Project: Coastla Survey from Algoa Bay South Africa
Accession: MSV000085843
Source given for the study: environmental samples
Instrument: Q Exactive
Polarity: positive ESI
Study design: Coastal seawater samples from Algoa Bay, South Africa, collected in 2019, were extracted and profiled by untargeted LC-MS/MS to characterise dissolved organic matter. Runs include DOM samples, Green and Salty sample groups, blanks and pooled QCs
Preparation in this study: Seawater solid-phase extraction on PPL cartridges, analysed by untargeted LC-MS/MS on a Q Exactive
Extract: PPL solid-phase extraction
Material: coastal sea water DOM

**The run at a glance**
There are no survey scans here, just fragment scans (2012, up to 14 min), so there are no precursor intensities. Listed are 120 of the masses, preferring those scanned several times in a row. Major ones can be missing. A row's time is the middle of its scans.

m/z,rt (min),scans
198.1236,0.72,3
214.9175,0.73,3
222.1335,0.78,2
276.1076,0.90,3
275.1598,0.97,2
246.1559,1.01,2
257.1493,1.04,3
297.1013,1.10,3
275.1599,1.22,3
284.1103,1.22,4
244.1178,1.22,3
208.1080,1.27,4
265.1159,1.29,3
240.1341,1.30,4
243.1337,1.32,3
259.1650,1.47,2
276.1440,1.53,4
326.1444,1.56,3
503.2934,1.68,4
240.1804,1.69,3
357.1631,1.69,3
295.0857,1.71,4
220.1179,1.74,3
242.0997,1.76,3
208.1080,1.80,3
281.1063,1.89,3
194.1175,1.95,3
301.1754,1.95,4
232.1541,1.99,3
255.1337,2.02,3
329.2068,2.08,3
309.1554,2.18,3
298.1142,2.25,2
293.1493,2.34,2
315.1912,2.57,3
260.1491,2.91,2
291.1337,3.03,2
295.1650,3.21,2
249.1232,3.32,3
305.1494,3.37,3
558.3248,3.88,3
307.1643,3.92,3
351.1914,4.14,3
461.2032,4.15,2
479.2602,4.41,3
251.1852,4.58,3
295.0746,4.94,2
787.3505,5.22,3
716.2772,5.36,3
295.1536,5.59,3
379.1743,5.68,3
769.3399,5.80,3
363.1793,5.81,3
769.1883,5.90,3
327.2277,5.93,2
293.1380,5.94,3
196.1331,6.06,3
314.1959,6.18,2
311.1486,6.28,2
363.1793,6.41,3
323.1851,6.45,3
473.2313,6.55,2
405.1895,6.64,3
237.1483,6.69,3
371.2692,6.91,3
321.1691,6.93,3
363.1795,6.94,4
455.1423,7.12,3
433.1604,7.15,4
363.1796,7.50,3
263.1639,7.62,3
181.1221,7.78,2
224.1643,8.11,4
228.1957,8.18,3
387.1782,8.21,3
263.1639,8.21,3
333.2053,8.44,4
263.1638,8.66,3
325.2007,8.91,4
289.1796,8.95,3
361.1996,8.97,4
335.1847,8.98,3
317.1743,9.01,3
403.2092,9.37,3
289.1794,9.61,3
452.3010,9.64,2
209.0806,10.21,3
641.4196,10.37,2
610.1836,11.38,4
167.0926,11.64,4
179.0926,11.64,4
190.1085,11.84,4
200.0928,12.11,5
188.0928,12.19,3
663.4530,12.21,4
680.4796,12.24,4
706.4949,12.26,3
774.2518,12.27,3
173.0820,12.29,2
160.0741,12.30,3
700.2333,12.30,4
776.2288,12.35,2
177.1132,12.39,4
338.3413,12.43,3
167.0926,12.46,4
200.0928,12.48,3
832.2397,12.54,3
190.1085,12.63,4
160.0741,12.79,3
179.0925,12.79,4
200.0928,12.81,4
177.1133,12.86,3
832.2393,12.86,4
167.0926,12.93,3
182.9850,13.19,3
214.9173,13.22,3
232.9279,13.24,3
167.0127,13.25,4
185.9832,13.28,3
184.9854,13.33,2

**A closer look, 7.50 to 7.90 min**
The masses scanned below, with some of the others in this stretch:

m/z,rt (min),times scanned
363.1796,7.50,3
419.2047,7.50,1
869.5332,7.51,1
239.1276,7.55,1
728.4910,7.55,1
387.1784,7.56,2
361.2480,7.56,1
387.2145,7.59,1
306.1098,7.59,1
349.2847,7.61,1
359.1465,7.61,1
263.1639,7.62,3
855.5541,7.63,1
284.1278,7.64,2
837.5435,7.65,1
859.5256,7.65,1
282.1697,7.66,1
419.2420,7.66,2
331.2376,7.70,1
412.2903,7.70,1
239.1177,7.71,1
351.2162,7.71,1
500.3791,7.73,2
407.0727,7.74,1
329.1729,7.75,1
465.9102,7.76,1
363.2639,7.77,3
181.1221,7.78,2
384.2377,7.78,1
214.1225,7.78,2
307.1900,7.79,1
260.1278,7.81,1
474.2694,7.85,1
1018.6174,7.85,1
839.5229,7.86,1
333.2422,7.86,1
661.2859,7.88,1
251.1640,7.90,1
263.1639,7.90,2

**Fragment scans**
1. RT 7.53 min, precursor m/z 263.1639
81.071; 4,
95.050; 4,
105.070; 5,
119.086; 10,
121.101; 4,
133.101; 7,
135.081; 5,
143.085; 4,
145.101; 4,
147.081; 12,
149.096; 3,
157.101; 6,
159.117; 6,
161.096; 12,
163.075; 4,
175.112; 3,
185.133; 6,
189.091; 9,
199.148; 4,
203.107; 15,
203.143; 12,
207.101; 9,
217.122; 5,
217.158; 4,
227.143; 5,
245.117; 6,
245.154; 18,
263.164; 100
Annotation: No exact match. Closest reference: Damsin, C=C1C(=O)OC2C1CCC(C)C1CCC(=O)C12C ([M+H]+ 249.1485), shifted by +14.0157 (+CH2). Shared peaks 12, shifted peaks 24. Likely C16H22O3, observed as [M+H]+. The link is tentative.
Fragment ions:
- 81.071 = C6H9+
- 105.070 = C8H9+
- 119.086 = C9H11+
- 121.101 = C9H13+
- 133.101 = C10H13+
- 135.081 = C9H11O+
- 143.085 = C11H11+
- 145.101 = C11H13+
- 147.081 = C10H11O+
- 149.096 = C10H13O+
- 157.101 = C12H13+
- 159.117 = C12H15+
- 161.096 = C11H13O+
- 175.112 = C12H15O+ (loss of C4H8O2)
- 185.133 = C14H17+ (loss of C2H6O3)
- 189.091 = C12H13O2+ (loss of C4H10O)
- 199.148 = C15H19+ (loss of CH2O2 + H2O)
- 203.107 = C13H15O2+ (loss of C3H8O)
- 203.143 = C14H19O+ (loss of C2H4O2)
- 227.143 = C16H19O+ (loss of 2 H2O)
- 245.154 = C16H21O2+ (loss of H2O)
- 263.164 = C16H23O3+ (precursor)

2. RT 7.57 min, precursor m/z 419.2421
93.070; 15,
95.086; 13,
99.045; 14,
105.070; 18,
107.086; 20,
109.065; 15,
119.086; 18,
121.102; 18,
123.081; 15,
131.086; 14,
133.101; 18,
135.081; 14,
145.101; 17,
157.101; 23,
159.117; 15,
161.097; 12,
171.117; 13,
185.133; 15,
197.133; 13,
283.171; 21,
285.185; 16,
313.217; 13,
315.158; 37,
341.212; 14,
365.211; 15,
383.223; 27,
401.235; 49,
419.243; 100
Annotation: The ion is C24H35O6+.
Fragment ions:
- 93.070 = C7H9+
- 95.086 = C7H11+
- 99.045 = C5H7O2+
- 105.070 = C8H9+
- 107.086 = C8H11+
- 109.065 = C7H9O+
- 119.086 = C9H11+
- 121.102 = C9H13+
- 123.081 = C8H11O+
- 131.086 = C10H11+
- 133.101 = C10H13+
- 135.081 = C9H11O+
- 145.101 = C11H13+
- 157.101 = C12H13+
- 159.117 = C12H15+
- 161.097 = C11H13O+
- 171.117 = C13H15+
- 185.133 = C14H17+
- 197.133 = C15H17+
- 283.171 = C19H23O2+
- 285.185 = C19H25O2+
- 313.217 = C21H29O2+
- 341.212 = C22H29O3+ (loss of C2H6O3)
- 365.211 = C24H29O3+ (loss of 3 H2O)
- 383.223 = C24H31O4+ (loss of 2 H2O)
- 419.243 = C24H35O6+ (precursor)

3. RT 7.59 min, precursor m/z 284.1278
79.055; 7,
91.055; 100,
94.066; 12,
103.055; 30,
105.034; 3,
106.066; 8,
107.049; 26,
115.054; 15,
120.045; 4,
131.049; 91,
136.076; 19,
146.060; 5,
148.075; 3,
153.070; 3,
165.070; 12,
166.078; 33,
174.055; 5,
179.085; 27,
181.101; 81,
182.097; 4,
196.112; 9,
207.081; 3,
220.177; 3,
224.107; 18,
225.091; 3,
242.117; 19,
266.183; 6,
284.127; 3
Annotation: Ion C17H18NO3+, likely [M+H]+ of C17H17NO3; structure open.
Fragment ions:
- 79.055 = C6H7+
- 91.055 = C7H7+
- 94.066 = C6H8N+
- 103.055 = C8H7+
- 106.066 = C7H8N+
- 107.049 = C7H7O+
- 115.054 = C9H7+
- 120.045 = C7H6NO+
- 131.049 = C9H7O+
- 136.076 = C8H10NO+
- 146.060 = C9H8NO+
- 165.070 = C13H9+
- 166.078 = C13H10+•
- 174.055 = C10H8NO2+
- 179.085 = C14H11+
- 181.101 = C14H13+
- 196.112 = C14H14N+ (loss of C3H4O3)
- 224.107 = C15H14NO+ (loss of C2H4O2)
- 242.117 = C15H16NO2+ (loss of C2H2O)
- 284.127 = C17H18NO3+ (precursor)

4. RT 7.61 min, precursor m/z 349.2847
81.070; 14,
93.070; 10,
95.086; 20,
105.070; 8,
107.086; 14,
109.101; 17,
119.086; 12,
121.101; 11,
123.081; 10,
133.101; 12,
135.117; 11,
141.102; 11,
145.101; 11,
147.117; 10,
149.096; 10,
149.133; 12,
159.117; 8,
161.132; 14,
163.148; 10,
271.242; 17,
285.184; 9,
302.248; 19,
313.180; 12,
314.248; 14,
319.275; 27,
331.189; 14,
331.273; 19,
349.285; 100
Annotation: Ion C21H37N2O2+, likely [M+H]+ of C21H36N2O2; structure open.
Fragment ions:
- 81.070 = C6H9+
- 93.070 = C7H9+
- 95.086 = C7H11+
- 105.070 = C8H9+
- 107.086 = C8H11+
- 109.101 = C8H13+
- 119.086 = C9H11+
- 121.101 = C9H13+
- 123.081 = C8H11O+
- 133.101 = C10H13+
- 135.117 = C10H15+
- 141.102 = C7H13N2O+
- 145.101 = C11H13+
- 147.117 = C11H15+
- 149.096 = C10H13O+
- 149.133 = C11H17+
- 159.117 = C12H15+
- 161.132 = C12H17+
- 163.148 = C12H19+
- 271.242 = C20H31+ (loss of CH6N2O2)
- 302.248 = C20H32NO+ (loss of CH5NO)
- 314.248 = C21H32NO+ (loss of H2O + NH3)
- 319.275 = C20H35N2O+ (loss of CH2O)
- 349.285 = C21H37N2O2+ (precursor)

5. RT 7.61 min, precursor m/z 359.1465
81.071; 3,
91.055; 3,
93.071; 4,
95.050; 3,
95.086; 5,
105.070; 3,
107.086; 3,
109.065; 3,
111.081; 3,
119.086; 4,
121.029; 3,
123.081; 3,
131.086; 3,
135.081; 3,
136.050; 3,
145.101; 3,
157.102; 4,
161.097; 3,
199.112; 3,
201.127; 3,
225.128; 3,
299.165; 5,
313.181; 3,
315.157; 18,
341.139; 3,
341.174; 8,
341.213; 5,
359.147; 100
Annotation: Ion formula probably C18H24NaO6+.
Fragment ions:
- 81.071 = C6H9+
- 91.055 = C7H7+
- 93.071 = C7H9+
- 95.050 = C6H7O+
- 95.086 = C7H11+
- 105.070 = C8H9+
- 107.086 = C8H11+
- 109.065 = C7H9O+
- 111.081 = C7H11O+
- 119.086 = C9H11+
- 121.029 = C7H5O2+
- 123.081 = C8H11O+
- 131.086 = C10H11+
- 135.081 = C9H11O+
- 145.101 = C11H13+
- 157.102 = C12H13+
- 161.097 = C11H13O+
- 199.112 = C14H15O+
- 201.127 = C14H17O+
- 225.128 = C16H17O+
- 315.157 = C17H24NaO4+ (loss of CO2)
- 359.147 = C18H24NaO6+ (precursor)

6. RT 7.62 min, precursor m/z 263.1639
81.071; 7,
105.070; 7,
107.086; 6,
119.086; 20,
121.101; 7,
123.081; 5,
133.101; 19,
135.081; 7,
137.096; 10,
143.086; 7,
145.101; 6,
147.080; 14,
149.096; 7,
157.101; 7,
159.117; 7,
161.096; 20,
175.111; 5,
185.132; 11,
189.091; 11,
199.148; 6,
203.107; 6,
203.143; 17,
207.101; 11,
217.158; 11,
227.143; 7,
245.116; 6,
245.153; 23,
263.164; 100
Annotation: The ion is C16H23O3+.
Fragment ions:
- 81.071 = C6H9+
- 105.070 = C8H9+
- 107.086 = C8H11+
- 119.086 = C9H11+
- 121.101 = C9H13+
- 123.081 = C8H11O+
- 133.101 = C10H13+
- 135.081 = C9H11O+
- 137.096 = C9H13O+
- 143.086 = C11H11+
- 145.101 = C11H13+
- 147.080 = C10H11O+
- 149.096 = C10H13O+
- 157.101 = C12H13+
- 159.117 = C12H15+
- 161.096 = C11H13O+
- 175.111 = C12H15O+ (loss of C4H8O2)
- 185.132 = C14H17+ (loss of C2H6O3)
- 189.091 = C12H13O2+ (loss of C4H10O)
- 199.148 = C15H19+ (loss of CH2O2 + H2O)
- 203.107 = C13H15O2+ (loss of C3H8O)
- 203.143 = C14H19O+ (loss of C2H4O2)
- 207.101 = C12H15O3+ (loss of C4H8)
- 217.158 = C15H21O+ (loss of CH2O2)
- 227.143 = C16H19O+ (loss of 2 H2O)
- 245.153 = C16H21O2+ (loss of H2O)
- 263.164 = C16H23O3+ (precursor)

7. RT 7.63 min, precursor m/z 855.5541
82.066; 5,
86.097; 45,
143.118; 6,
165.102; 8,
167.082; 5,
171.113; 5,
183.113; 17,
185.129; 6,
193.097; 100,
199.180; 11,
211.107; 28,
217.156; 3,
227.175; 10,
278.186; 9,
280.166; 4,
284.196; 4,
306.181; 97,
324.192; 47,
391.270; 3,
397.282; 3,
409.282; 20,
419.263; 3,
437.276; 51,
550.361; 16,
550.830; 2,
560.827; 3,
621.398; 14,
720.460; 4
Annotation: Low-mass fragments fit 171.113 C8H15N2O2+, 167.082 C8H11N2O2+, 165.102 C9H13N2O+, 143.118 C7H15N2O+, 86.097 C5H12N+, 82.066 C5H8N+.

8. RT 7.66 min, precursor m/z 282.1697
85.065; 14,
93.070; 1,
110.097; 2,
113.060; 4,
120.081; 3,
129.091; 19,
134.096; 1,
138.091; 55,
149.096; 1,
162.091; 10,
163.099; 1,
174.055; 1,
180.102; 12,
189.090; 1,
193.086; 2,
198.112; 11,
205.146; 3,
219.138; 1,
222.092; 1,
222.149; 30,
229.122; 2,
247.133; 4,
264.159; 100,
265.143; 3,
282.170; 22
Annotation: Ion C15H24NO4+, likely [M+H]+ of C15H23NO4; structure open.
Fragment ions:
- 85.065 = C5H9O+
- 129.091 = C7H13O2+
- 138.091 = C8H12NO+
- 162.091 = C10H12NO+
- 180.102 = C10H14NO2+
- 198.112 = C10H16NO3+ (loss of C5H8O)
- 222.149 = C13H20NO2+ (loss of C2H4O2)
- 247.133 = C15H19O3+ (loss of H2O + NH3)
- 264.159 = C15H22NO3+ (loss of H2O)
- 282.170 = C15H24NO4+ (precursor)

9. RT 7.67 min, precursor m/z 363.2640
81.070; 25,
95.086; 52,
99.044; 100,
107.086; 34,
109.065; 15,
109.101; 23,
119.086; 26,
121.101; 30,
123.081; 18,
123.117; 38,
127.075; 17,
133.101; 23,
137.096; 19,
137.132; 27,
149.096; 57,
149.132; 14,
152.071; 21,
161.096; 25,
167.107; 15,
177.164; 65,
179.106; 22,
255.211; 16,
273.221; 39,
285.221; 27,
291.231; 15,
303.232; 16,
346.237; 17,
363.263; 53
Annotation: The ion is C21H35N2O3+.
Fragment ions:
- 81.070 = C6H9+
- 95.086 = C7H11+
- 99.044 = C5H7O2+
- 107.086 = C8H11+
- 109.065 = C7H9O+
- 109.101 = C8H13+
- 119.086 = C9H11+
- 121.101 = C9H13+
- 123.081 = C8H11O+
- 123.117 = C9H15+
- 127.075 = C7H11O2+
- 133.101 = C10H13+
- 137.096 = C9H13O+
- 137.132 = C10H17+
- 149.096 = C10H13O+
- 149.132 = C11H17+
- 152.071 = C8H10NO2+
- 161.096 = C11H13O+
- 167.107 = C10H15O2+
- 177.164 = C13H21+
- 179.106 = C11H15O2+
- 255.211 = C19H27+
- 273.221 = C19H29O+ (loss of C2H6N2O2)
- 285.221 = C20H29O+ (loss of CH6N2O2)
- 291.231 = C19H31O2+ (loss of C2H4N2O)
- 303.232 = C20H31O2+ (loss of CH4N2O)
- 346.237 = C21H32NO3+ (loss of NH3)
- 363.263 = C21H35N2O3+ (precursor)

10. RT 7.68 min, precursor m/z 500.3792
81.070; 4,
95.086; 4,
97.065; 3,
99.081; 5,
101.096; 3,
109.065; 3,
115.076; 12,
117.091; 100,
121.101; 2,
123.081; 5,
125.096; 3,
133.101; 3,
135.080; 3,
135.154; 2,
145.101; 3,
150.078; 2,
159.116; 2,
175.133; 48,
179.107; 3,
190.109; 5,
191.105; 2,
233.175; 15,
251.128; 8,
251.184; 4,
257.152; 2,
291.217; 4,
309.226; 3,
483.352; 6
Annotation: Likely PPG (8), CC(O)COC(C)COC(C)COC(C)COC(C)COC(C)COC(C)COC(C)CO (C24H50O9, [M+NH4]+). Class: Organooxygen compounds.
Fragment ions:
- 81.070 = C6H9+
- 99.081 = C6H11O+
- 115.076 = C6H11O2+
- 117.091 = C6H13O2+
- 123.081 = C8H11O+
- 175.133 = C9H19O3+
- 233.175 = C12H25O4+
- 251.128 = C14H19O4+
Structure candidates for C24H50O9 [M+NH4]+, most likely first:
- PPG (8), CC(O)COC(C)COC(C)COC(C)COC(C)COC(C)COC(C)COC(C)CO 0.75
- OCCCOCCCOCCCOCCCOCCCOCCCOCCCOCCCO 0.05
- CC(O)COC(C)COC(C)COC(C)COCC(C)OCC(C)OCC(C)OCC(C)O 0.04
- something else 0.16

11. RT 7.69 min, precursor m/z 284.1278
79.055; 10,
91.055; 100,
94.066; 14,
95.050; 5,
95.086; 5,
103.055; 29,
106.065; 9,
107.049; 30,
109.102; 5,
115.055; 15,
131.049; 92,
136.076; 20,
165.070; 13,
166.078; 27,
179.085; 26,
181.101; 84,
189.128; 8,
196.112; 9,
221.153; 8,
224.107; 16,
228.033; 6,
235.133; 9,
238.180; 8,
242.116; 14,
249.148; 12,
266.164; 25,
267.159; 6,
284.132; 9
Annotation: Ion C17H18NO3+, likely [M+H]+ of C17H17NO3; structure open.
Fragment ions:
- 79.055 = C6H7+
- 91.055 = C7H7+
- 94.066 = C6H8N+
- 95.050 = C6H7O+
- 95.086 = C7H11+
- 103.055 = C8H7+
- 106.065 = C7H8N+
- 107.049 = C7H7O+
- 109.102 = C8H13+
- 115.055 = C9H7+
- 131.049 = C9H7O+
- 136.076 = C8H10NO+
- 165.070 = C13H9+
- 166.078 = C13H10+•
- 179.085 = C14H11+
- 181.101 = C14H13+
- 196.112 = C14H14N+ (loss of C3H4O3)
- 224.107 = C15H14NO+ (loss of C2H4O2)
- 284.132 = C17H18NO3+ (precursor)

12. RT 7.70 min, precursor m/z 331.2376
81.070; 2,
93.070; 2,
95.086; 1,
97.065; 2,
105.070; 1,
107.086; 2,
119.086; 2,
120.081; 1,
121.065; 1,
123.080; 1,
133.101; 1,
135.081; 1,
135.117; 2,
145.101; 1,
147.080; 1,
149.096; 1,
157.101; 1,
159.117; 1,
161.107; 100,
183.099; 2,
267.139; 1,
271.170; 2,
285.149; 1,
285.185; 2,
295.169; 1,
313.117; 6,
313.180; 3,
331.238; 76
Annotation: Ion formula probably C20H31N2O2+.
Fragment ions:
- 161.107 = C10H13N2+
- 331.238 = C20H31N2O2+ (precursor)

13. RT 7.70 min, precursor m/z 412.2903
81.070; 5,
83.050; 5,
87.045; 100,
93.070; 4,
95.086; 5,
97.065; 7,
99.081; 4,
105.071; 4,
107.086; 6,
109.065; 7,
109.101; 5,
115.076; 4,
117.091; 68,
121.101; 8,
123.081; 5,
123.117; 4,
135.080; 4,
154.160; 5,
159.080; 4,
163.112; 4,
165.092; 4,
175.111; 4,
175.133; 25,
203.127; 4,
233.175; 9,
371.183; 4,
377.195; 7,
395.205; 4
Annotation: Ion C19H42NO8+, likely [M+NH4]+ of C19H38O8; structure open.
Fragment ions:
- 81.070 = C6H9+
- 83.050 = C5H7O+
- 87.045 = C4H7O2+
- 95.086 = C7H11+
- 97.065 = C6H9O+
- 105.071 = C8H9+
- 107.086 = C8H11+
- 109.065 = C7H9O+
- 109.101 = C8H13+
- 115.076 = C6H11O2+
- 117.091 = C6H13O2+
- 121.101 = C9H13+
- 123.081 = C8H11O+
- 135.080 = C9H11O+
- 154.160 = C10H20N+
- 159.080 = C11H11O+
- 163.112 = C11H15O+
- 165.092 = C10H13O2+
- 175.111 = C12H15O+
- 175.133 = C9H19O3+
- 203.127 = C10H19O4+
- 233.175 = C12H25O4+
Structure candidates for C19H38O8 [M+NH4]+, most likely first:
- CC(O)COC(C)COC(C)COC(C)COC(C)COC(C)COC=O (in silico) 0.14
- CC(COC(C)COC(C)COC(C)COC(C)COC(C)CO)OC=O (in silico) 0.06
- something else 0.80

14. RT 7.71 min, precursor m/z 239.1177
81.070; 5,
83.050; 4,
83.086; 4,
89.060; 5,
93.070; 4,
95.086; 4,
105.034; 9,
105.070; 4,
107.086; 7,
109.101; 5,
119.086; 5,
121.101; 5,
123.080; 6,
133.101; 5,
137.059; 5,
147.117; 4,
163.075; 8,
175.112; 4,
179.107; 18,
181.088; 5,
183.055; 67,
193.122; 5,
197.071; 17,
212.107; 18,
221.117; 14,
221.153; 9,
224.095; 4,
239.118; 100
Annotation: Ion formula probably C15H15N2O+.
Fragment ions:
- 81.070 = C6H9+
- 83.050 = C5H7O+
- 93.070 = C7H9+
- 95.086 = C7H11+
- 105.034 = C7H5O+
- 105.070 = C8H9+
- 107.086 = C8H11+
- 119.086 = C9H11+
- 123.080 = C8H11O+
- 183.055 = C11H7N2O+ (loss of C4H8)
- 197.071 = C12H9N2O+ (loss of C3H6)
- 212.107 = C14H14NO+ (loss of HCN)
- 239.118 = C15H15N2O+ (precursor)

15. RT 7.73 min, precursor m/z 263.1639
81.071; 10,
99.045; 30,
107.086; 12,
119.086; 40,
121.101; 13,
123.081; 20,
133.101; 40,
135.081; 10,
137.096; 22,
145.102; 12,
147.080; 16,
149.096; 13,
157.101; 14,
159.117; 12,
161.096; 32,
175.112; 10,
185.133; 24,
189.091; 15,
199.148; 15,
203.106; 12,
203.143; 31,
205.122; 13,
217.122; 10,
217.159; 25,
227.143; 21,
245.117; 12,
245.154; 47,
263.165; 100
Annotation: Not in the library, but it fragments like Damsin (C=C1C(=O)OC2C1CCC(C)C1CCC(=O)C12C) offset by +14.0157 = +CH2. (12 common, 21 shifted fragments) Formula C16H22O3, [M+H]+. The scaffold is a hypothesis.
Fragment ions:
- 81.071 = C6H9+
- 107.086 = C8H11+
- 119.086 = C9H11+
- 121.101 = C9H13+
- 123.081 = C8H11O+
- 133.101 = C10H13+
- 135.081 = C9H11O+
- 137.096 = C9H13O+
- 145.102 = C11H13+
- 147.080 = C10H11O+
- 149.096 = C10H13O+
- 157.101 = C12H13+
- 159.117 = C12H15+
- 161.096 = C11H13O+
- 175.112 = C12H15O+ (loss of C4H8O2)
- 185.133 = C14H17+ (loss of C2H6O3)
- 189.091 = C12H13O2+ (loss of C4H10O)
- 199.148 = C15H19+ (loss of CH2O2 + H2O)
- 203.106 = C13H15O2+ (loss of C3H8O)
- 203.143 = C14H19O+ (loss of C2H4O2)
- 205.122 = C13H17O2+ (loss of C3H6O)
- 217.159 = C15H21O+ (loss of CH2O2)
- 227.143 = C16H19O+ (loss of 2 H2O)
- 245.154 = C16H21O2+ (loss of H2O)
- 263.165 = C16H23O3+ (precursor)

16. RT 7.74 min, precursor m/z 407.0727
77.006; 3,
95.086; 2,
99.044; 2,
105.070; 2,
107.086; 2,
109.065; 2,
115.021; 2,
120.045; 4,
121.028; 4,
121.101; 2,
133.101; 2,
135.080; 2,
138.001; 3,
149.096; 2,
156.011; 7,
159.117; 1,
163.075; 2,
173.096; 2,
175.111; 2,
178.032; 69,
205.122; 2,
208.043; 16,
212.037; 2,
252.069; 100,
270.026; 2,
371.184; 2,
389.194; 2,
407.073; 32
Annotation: Tentative formulas, best first: C18H19N2O5S2+ 0.55. If right, neutral C18H18N2O5S2, [M+H]+. Assuming C18H19N2O5S2+: peaks explained: 252.069 C12H14NO3S+, 208.043 C10H10NO2S+, 178.032 C9H8NOS+, 156.011 C6H6NO2S+, 120.045 C7H6NO+.

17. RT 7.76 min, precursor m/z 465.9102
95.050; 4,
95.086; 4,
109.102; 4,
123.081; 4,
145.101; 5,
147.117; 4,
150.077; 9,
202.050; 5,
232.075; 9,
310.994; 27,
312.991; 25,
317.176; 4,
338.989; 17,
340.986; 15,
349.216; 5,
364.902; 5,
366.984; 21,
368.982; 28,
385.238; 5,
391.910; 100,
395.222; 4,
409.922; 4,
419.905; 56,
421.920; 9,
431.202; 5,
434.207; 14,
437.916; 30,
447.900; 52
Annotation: Neutral losses: H2O to 447.900, CO to 437.916, CH2O2 to 419.905, C2H2O3 to 391.910. Low-mass fragments fit 150.077 C6H8N5+.

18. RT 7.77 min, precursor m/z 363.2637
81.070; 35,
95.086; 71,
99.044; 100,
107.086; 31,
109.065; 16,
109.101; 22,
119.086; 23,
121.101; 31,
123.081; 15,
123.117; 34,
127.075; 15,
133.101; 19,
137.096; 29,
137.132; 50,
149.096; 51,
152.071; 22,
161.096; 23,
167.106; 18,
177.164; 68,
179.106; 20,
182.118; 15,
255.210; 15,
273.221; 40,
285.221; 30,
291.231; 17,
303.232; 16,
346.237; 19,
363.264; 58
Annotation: The ion is C21H35N2O3+.
Fragment ions:
- 81.070 = C6H9+
- 95.086 = C7H11+
- 99.044 = C5H7O2+
- 107.086 = C8H11+
- 109.065 = C7H9O+
- 109.101 = C8H13+
- 119.086 = C9H11+
- 121.101 = C9H13+
- 123.081 = C8H11O+
- 123.117 = C9H15+
- 127.075 = C7H11O2+
- 133.101 = C10H13+
- 137.096 = C9H13O+
- 137.132 = C10H17+
- 149.096 = C10H13O+
- 152.071 = C8H10NO2+
- 161.096 = C11H13O+
- 167.106 = C10H15O2+
- 177.164 = C13H21+
- 179.106 = C11H15O2+
- 182.118 = C10H16NO2+
- 255.210 = C19H27+
- 273.221 = C19H29O+ (loss of C2H6N2O2)
- 285.221 = C20H29O+ (loss of CH6N2O2)
- 303.232 = C20H31O2+ (loss of CH4N2O)
- 346.237 = C21H32NO3+ (loss of NH3)
- 363.264 = C21H35N2O3+ (precursor)

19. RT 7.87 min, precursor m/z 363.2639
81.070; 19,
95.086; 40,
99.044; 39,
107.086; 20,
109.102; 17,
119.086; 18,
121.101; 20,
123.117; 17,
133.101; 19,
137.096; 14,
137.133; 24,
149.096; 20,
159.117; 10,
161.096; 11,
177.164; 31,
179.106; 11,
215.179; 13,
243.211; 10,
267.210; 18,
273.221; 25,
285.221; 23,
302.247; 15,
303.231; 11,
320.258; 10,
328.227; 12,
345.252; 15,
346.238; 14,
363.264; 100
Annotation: The ion is C21H35N2O3+.
Fragment ions:
- 81.070 = C6H9+
- 95.086 = C7H11+
- 99.044 = C5H7O2+
- 107.086 = C8H11+
- 109.102 = C8H13+
- 119.086 = C9H11+
- 121.101 = C9H13+
- 123.117 = C9H15+
- 133.101 = C10H13+
- 137.096 = C9H13O+
- 137.133 = C10H17+
- 149.096 = C10H13O+
- 159.117 = C12H15+
- 161.096 = C11H13O+
- 177.164 = C13H21+
- 179.106 = C11H15O2+
- 215.179 = C16H23+
- 243.211 = C18H27+
- 267.210 = C20H27+
- 273.221 = C19H29O+ (loss of C2H6N2O2)
- 285.221 = C20H29O+ (loss of CH6N2O2)
- 320.258 = C20H34NO2+ (loss of HNCO)
- 328.227 = C21H30NO2+ (loss of H2O + NH3)
- 346.238 = C21H32NO3+ (loss of NH3)
- 363.264 = C21H35N2O3+ (precursor)

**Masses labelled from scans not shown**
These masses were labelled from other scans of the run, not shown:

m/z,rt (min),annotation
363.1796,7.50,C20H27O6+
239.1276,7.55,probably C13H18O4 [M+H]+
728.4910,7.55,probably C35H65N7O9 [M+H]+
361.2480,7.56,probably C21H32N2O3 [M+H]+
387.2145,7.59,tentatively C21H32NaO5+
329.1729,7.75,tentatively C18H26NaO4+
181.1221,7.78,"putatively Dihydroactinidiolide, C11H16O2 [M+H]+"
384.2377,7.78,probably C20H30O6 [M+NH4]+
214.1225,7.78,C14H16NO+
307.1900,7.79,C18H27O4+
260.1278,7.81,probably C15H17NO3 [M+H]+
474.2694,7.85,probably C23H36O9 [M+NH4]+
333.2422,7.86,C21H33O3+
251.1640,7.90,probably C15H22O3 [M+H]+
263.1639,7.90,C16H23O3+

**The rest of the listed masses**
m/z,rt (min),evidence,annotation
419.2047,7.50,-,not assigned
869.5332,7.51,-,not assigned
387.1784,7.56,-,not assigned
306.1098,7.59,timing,probably [M+Na]+ of the molecule that gives 284.1278 (C17H17NO3)
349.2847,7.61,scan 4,probably C21H36N2O2 [M+H]+
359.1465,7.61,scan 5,tentatively C18H24NaO6+
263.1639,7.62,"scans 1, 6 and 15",probably C16H22O3 [M+H]+
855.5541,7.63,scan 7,not assigned
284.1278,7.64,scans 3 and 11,probably C17H17NO3 [M+H]+
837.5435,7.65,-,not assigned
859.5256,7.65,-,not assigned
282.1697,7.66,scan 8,probably C15H23NO4 [M+H]+
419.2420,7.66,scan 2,C24H35O6+
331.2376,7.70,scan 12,tentatively C20H31N2O2+
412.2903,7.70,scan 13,probably C19H38O8 [M+NH4]+
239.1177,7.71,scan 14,tentatively C15H15N2O+
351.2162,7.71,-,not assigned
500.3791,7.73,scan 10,"likely PPG (8), C24H50O9 [M+NH4]+, usually a lab contaminant"
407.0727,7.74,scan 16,not assigned
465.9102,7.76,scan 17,not assigned
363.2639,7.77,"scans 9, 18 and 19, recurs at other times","C21H35N2O3+ (perhaps background, or a peak's tail)"
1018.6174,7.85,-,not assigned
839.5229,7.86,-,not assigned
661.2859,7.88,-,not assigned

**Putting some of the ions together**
- At 7.64 min, 2 masses probably come from one molecule, C17H17NO3: 284.1278 [M+H]+ and 306.1098 [M+Na]+.